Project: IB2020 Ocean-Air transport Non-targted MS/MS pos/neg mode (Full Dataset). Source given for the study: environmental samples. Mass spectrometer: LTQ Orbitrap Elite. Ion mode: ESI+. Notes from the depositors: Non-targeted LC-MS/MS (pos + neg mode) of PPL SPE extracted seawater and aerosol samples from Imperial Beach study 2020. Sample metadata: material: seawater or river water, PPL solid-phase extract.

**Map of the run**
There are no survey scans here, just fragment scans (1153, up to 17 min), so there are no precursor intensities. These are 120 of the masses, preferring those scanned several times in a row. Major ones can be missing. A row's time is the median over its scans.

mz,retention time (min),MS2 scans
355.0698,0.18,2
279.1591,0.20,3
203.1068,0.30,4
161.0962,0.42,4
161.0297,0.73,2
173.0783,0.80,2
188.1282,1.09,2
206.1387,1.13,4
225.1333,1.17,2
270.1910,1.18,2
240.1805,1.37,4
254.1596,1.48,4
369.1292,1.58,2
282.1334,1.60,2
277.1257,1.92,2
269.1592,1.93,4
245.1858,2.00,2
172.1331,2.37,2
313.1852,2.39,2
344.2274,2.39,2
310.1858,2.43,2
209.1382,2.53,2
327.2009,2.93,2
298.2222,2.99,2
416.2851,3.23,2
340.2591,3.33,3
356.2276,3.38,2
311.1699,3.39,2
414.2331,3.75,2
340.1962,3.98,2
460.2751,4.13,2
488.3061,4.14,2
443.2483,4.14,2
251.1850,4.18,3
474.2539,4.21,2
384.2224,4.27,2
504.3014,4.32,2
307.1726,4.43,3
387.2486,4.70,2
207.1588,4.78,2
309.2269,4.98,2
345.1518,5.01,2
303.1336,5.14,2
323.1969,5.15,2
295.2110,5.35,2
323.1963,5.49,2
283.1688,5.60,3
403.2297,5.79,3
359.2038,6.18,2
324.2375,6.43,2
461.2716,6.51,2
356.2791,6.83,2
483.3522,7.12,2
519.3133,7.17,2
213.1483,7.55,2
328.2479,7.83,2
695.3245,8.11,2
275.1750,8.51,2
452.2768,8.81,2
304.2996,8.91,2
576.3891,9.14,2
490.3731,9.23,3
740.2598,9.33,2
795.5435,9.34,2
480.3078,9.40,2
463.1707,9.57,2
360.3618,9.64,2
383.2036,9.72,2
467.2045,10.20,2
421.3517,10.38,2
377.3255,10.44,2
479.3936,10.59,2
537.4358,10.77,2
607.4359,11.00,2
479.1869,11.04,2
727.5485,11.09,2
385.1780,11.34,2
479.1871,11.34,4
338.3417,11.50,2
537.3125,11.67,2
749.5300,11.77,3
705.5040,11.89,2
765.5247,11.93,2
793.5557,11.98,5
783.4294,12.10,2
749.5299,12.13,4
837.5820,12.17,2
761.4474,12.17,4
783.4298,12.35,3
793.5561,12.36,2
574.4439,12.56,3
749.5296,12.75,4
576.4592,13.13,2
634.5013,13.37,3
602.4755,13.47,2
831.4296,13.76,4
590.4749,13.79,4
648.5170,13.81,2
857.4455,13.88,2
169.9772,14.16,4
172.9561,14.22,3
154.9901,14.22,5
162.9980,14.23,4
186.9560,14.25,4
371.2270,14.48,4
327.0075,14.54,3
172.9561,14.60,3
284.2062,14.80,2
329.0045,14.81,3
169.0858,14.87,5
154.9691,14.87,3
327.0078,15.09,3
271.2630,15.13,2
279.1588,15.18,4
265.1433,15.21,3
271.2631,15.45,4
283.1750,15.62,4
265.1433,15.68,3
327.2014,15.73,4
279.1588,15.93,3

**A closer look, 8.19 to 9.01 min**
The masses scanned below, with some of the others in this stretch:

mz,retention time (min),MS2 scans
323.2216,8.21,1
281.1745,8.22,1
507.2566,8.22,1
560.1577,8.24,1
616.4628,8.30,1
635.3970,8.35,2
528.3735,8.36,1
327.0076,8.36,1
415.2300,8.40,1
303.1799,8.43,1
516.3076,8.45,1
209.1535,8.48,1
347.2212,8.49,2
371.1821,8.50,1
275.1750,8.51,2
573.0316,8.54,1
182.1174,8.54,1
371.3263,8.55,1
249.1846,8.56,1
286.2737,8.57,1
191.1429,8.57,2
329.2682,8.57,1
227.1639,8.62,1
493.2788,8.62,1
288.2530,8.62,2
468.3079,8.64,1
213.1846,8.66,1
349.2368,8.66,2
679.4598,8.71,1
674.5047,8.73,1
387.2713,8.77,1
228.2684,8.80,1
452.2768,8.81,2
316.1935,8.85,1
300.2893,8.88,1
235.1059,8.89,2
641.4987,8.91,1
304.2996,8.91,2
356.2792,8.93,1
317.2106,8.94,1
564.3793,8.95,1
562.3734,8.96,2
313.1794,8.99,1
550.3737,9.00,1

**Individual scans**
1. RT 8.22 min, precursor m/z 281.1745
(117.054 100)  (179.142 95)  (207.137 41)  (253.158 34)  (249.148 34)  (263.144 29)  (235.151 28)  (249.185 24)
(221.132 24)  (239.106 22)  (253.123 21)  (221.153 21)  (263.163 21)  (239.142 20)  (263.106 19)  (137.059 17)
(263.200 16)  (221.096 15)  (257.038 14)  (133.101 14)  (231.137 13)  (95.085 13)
Tentative composition C16H25O4+. This ion alone may not settle the call. Confidence 0.84.
Fragment ions:
95.085 C7H11+
117.054 C5H9O3+
133.101 C10H13+
137.059 C8H9O2+
179.142 C12H19O+
207.137 C13H19O2+ (C3H6O2 lost)
221.153 C14H21O2+ (C2H4O2 lost)
231.137 C15H19O2+
249.148 C15H21O3+ (CH4O lost)
263.163 C16H23O3+ (H2O lost)

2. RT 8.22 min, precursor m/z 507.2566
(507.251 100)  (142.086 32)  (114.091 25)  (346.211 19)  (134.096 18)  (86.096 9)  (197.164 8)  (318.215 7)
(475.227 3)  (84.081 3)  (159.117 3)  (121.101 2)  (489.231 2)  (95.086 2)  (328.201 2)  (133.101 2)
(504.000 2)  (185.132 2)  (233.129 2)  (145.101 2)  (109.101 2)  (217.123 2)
By mass alone: 142.086 C7H12NO2+, 134.096 C9H12N+, 133.101 C10H13+, 114.091 C6H12NO+, 86.096 C5H12N+, 84.081 C5H10N+. Commonly read as 86.096 (leucine or isoleucine immonium), though other structures fit.

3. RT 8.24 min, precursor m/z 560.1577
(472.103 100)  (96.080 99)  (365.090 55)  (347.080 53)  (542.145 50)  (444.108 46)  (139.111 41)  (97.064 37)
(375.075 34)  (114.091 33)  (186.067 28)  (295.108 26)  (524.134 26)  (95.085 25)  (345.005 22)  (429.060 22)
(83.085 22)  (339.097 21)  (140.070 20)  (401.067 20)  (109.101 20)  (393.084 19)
Precursor loses H2O to 542.145. By mass alone: 140.070 C7H10NO2+, 139.111 C9H15O+, 114.091 C6H12NO+, 109.101 C8H13+, 97.064 C6H9O+, 96.080 C6H10N+, 95.085 C7H11+, 83.085 C6H11+. Candidate ion formulas, none certain: C31H27KN3O5+, score 0.12.

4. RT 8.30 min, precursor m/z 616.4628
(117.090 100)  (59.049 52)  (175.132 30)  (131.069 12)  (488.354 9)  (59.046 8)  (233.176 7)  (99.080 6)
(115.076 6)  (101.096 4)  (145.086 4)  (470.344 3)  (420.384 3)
[M+NH4]+ of C30H62O11; best candidate, uncertain: PPG (10), CC(O)COC(C)COC(C)COC(C)COC(C)COC(C)COC(C)COC(C)COC(C)COC(C)CO. Confidence 0.65. Likely class: Organooxygen compounds.
Fragment ions:
59.049 C3H7O+
99.080 C6H11O+
101.096 C6H13O+
115.076 C6H11O2+
117.090 C6H13O2+
131.069 C6H11O3+
175.132 C9H19O3+
Possible structures for C30H62O11 [M+NH4]+ (probability):
PPG (10), CC(O)COC(C)COC(C)COC(C)COC(C)COC(C)COC(C)COC(C)COC(C)COC(C)CO 65%
CC(O)COC(C)COC(C)COC(C)COC(C)COCC(C)OCC(C)OCC(C)OCC(C)OCC(C)O 7%
something else 28%

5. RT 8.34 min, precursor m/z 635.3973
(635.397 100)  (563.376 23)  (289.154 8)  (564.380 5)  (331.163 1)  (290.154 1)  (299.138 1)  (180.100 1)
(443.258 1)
Tentative composition C30H60NaO12+. Confidence 0.54.
Fragment ions:
563.376 C29H55O10+
635.397 precursor
Possible structures for C30H60O12 [M+Na]+ (probability):
CCCCCCCCCOCCOCCOCCOCCOCCOCCOCCOCCOCCOCCC(=O)O (in silico) 15%
something else 85%

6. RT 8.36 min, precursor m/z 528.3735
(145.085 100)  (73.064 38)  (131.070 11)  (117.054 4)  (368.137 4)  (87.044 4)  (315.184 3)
Likely formula C25H50O10 ([M+NH4]+, ion C25H54NO10+). Confidence 0.82.
Fragment ions:
73.064 C4H9O+
117.054 C5H9O3+
131.070 C6H11O3+
145.085 C7H13O3+

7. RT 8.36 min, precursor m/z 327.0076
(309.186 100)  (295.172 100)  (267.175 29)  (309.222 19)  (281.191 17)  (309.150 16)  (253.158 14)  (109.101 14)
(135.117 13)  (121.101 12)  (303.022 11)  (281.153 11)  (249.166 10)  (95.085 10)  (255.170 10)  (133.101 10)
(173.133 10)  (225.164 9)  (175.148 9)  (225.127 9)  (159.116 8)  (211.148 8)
Tentative composition C9H19Cl3O4P+. This scan alone may not settle the call.

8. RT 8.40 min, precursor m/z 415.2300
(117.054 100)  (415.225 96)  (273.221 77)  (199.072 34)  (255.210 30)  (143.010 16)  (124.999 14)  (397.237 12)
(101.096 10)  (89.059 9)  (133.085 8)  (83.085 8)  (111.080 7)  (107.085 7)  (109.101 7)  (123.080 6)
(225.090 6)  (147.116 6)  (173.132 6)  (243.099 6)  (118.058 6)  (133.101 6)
By mass alone: 173.132 C13H17+, 147.116 C11H15+, 133.101 C10H13+, 133.085 C6H13O3+, 123.080 C8H11O+, 117.054 C5H9O3+, 111.080 C7H11O+, 109.101 C8H13+, 107.085 C8H11+, 101.096 C6H13O+, 89.059 C4H9O2+, 83.085 C6H11+. Candidate ion formulas, none certain: C19H36NaO8+, score 0.09.

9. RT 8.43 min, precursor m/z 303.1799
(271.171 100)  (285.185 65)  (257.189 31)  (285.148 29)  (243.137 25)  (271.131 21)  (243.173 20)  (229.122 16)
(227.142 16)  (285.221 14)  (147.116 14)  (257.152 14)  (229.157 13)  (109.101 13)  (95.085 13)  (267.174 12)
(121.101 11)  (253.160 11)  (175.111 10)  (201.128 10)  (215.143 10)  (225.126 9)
Ion formula C15H27O6+; adduct and structure open. This scan alone may not settle the call.

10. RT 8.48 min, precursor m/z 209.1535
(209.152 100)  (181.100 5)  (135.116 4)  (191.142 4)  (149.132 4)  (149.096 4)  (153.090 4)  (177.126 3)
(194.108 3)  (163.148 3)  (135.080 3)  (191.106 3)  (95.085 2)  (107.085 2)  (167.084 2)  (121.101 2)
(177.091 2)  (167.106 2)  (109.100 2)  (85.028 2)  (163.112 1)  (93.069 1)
Ion formula C13H21O2+; adduct and structure open. Confidence 1.00.
Fragment ions:
85.028 C4H5O2+
93.069 C7H9+
95.085 C7H11+
107.085 C8H11+
109.100 C8H13+
121.101 C9H13+ (C4H8O2 lost)
135.080 C9H11O+ (C4H10O lost)
135.116 C10H15+ (C3H6O2 lost)
149.096 C10H13O+ (C3H8O lost)
149.132 C11H17+ (C2H4O2 lost)
153.090 C9H13O2+ (C4H8 lost)
163.112 C11H15O+ (C2H6O lost)
163.148 C12H19+ (CH2O2 lost)
167.106 C10H15O2+ (C3H6 lost)
177.126 C12H17O+ (CH4O lost)
191.142 C13H19O+ (H2O lost)
209.152 precursor

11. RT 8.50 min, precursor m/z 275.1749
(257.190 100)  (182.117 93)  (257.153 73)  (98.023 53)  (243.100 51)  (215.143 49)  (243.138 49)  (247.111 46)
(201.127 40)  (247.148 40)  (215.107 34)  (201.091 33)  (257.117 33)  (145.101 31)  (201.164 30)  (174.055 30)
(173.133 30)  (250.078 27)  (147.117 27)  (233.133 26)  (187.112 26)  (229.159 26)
Ion formula C16H23N2O2+; adduct and structure open. This scan alone may not settle the call.

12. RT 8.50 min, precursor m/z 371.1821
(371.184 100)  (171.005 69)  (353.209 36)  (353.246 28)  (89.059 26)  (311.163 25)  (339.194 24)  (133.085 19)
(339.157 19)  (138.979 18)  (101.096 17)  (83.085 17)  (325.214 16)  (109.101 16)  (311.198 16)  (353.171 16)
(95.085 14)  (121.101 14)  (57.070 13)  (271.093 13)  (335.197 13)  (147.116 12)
Tentative composition C20H28NaO5+. Confidence 0.67.
Fragment ions:
57.070 C4H9+
83.085 C6H11+
95.085 C7H11+
101.096 C6H13O+
109.101 C8H13+
121.101 C9H13+
147.116 C11H15+
271.093 C14H16NaO4+
311.163 C20H23O3+
353.171 C20H26NaO4+ (H2O lost)
371.184 precursor

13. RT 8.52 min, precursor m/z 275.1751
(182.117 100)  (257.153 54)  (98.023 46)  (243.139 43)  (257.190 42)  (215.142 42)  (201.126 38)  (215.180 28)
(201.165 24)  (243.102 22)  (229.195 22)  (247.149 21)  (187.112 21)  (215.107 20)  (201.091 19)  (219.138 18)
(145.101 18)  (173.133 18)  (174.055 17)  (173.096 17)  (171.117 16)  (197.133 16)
Ion formula C16H23N2O2+; adduct and structure open. This scan alone may not settle the call.

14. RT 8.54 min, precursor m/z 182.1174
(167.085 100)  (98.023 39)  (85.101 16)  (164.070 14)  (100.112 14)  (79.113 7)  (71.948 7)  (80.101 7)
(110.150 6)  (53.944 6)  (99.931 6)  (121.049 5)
By mass alone: 100.112 C6H14N+, 98.023 C4H4NO2+, 85.101 C6H13+.

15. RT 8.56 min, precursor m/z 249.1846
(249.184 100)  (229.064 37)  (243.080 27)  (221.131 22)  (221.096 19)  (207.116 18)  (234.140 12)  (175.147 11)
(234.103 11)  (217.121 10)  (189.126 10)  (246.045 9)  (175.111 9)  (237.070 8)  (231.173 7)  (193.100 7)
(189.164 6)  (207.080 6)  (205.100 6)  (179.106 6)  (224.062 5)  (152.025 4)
Ion formula C16H25O2+; adduct and structure open. This scan alone may not settle the call.

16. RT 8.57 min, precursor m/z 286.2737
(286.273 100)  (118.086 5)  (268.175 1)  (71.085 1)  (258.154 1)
Likely formula C17H35NO2 ([M+H]+, ion C17H36NO2+). Confidence 0.73.
Fragment ions:
71.085 C5H11+
118.086 C5H12NO2+
286.273 precursor

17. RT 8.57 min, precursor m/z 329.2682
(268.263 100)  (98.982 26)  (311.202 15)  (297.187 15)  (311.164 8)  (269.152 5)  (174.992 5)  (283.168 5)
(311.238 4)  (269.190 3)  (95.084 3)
Tentative composition C19H37O4+. This ion alone may not settle the call.

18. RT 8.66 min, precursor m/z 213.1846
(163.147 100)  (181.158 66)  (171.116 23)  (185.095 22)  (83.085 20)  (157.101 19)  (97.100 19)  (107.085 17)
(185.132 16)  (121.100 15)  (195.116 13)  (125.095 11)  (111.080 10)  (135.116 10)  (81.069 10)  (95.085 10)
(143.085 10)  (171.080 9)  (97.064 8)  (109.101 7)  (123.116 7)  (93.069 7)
Tentatively the lipid FA 12:1 methyl ester (C13H24O2, [M+H]+). Confidence 0.58.
Fragment ions:
81.069 C6H9+
83.085 C6H11+
93.069 C7H9+
95.085 C7H11+
97.064 C6H9O+
97.100 C7H13+
107.085 C8H11+
109.101 C8H13+
111.080 C7H11O+
123.116 C9H15+ (C4H10O2 lost)
125.095 C8H13O+ (C5H12O lost)
135.116 C10H15+
163.147 C12H19+
181.158 C12H21O+ (CH4O lost)

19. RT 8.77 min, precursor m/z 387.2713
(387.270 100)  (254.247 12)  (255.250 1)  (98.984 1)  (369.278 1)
Ion formula C19H40NaO6+; adduct and structure open. This ion alone may not settle the call.

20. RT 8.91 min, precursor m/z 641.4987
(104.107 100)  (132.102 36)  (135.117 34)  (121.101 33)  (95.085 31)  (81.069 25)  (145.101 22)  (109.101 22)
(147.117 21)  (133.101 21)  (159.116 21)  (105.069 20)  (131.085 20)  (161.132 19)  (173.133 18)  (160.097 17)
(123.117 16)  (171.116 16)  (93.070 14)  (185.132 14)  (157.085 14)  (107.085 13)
Likely formula C37H68O8 ([M+H]+, ion C37H69O8+). This scan alone may not settle the call. Confidence 0.77.
Fragment ions:
81.069 C6H9+
93.070 C7H9+
95.085 C7H11+
105.069 C8H9+
107.085 C8H11+
109.101 C8H13+
121.101 C9H13+
123.117 C9H15+
131.085 C10H11+
133.101 C10H13+
135.117 C10H15+
145.101 C11H13+
147.117 C11H15+
157.085 C8H13O3+
159.116 C12H15+
161.132 C12H17+
171.116 C13H15+
173.133 C13H17+
185.132 C14H17+

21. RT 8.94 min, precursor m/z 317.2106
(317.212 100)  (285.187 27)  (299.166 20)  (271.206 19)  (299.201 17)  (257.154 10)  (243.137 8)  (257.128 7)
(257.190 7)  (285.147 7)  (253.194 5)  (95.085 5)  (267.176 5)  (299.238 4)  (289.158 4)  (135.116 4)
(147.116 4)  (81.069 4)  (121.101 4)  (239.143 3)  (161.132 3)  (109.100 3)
Precursor loses C2H4O2 to 257.190, CH2O2 + H2O to 253.194. By mass alone: 161.132 C12H17+, 147.116 C11H15+, 135.116 C10H15+, 121.101 C9H13+, 109.100 C8H13+, 95.085 C7H11+, 81.069 C6H9+.

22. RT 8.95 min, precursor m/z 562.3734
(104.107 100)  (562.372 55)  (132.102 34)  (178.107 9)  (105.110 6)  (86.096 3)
[M+H]+ of C32H51NO7; a weak lead is LDGCC 22:6, CCC=CCC=CCC=CCC=CCC=CCC=CCCC(=O)OCC(O)COC(OCC[N+](C)(C)C)C(=O)[O-] or something close to it. Confidence 0.66.
Fragment ions:
104.107 C5H14NO+
132.102 C6H14NO2+
178.107 C7H16NO4+
562.372 precursor

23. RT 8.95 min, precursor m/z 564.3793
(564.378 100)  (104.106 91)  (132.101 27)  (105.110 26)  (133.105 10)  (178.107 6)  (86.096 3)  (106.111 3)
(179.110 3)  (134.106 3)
[M+H]+ of C32H51NO7; a weak lead is LDGCC 22:6, CCC=CCC=CCC=CCC=CCC=CCC=CCCC(=O)OCC(O)COC(OCC[N+](C)(C)C)C(=O)[O-] or something close to it. What was isolated is the M+2 isotope of that ion. Confidence 0.52.

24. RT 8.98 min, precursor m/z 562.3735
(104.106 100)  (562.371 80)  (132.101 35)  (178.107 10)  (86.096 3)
[M+H]+ of C32H51NO7; a weak lead is LDGCC 22:6, CCC=CCC=CCC=CCC=CCC=CCC=CCCC(=O)OCC(O)COC(OCC[N+](C)(C)C)C(=O)[O-] or something close to it. Confidence 0.66.
Fragment ions:
104.106 C5H14NO+
132.101 C6H14NO2+
178.107 C7H16NO4+
562.371 precursor

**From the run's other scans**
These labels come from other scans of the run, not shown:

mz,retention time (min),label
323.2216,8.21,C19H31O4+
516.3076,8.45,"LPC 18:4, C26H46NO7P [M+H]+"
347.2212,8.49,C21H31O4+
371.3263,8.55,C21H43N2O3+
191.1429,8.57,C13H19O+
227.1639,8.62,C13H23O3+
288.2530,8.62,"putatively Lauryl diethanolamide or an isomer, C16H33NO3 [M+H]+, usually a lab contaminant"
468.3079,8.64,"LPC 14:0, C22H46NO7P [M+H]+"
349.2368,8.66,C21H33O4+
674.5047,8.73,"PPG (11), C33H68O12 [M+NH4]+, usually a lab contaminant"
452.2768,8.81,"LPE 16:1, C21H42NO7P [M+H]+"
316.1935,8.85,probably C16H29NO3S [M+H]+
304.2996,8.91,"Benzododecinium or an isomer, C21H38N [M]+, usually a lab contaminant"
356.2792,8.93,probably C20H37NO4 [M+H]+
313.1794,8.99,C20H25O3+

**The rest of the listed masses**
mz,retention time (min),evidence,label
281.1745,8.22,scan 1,tentatively C16H25O4+
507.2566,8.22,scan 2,unassigned
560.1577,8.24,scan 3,unassigned
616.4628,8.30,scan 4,"tentatively PPG (10), C30H62O11 [M+NH4]+, usually a lab contaminant"
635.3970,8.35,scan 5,tentatively C30H60NaO12+
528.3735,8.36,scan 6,probably C25H50O10 [M+NH4]+
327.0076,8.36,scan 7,tentatively C9H19Cl3O4P+
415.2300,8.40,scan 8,unassigned
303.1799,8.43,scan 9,probably C15H27O6+
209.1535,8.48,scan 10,C13H21O2+
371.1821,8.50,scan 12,tentatively C20H28NaO5+
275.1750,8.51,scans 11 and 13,probably C16H23N2O2+
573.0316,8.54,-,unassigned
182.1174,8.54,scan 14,unassigned
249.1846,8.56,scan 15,probably C16H25O2+
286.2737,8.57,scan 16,probably C17H35NO2 [M+H]+
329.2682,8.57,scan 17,tentatively C19H37O4+
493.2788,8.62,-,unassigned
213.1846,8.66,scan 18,"tentatively FA 12:1 methyl ester, C13H24O2 [M+H]+"
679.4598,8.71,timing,"probably [M+Na]+ of the molecule that gives 674.5047 (PPG (11)), usually a lab contaminant"
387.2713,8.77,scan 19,probably C19H40NaO6+
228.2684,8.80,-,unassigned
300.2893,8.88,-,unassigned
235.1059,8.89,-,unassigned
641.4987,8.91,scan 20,probably C37H68O8 [M+H]+
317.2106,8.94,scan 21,unassigned
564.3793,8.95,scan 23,perhaps an isotope peak of C32H52NO7+
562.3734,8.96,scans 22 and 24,"tentatively LDGCC 22:6 or an isomer, C32H51NO7 [M+H]+"
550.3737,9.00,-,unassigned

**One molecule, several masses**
- At 8.73 min, 2 masses probably come from one molecule, PPG (11) (C33H68O12), usually a lab contaminant: 674.5047 [M+NH4]+ and 679.4598 [M+Na]+.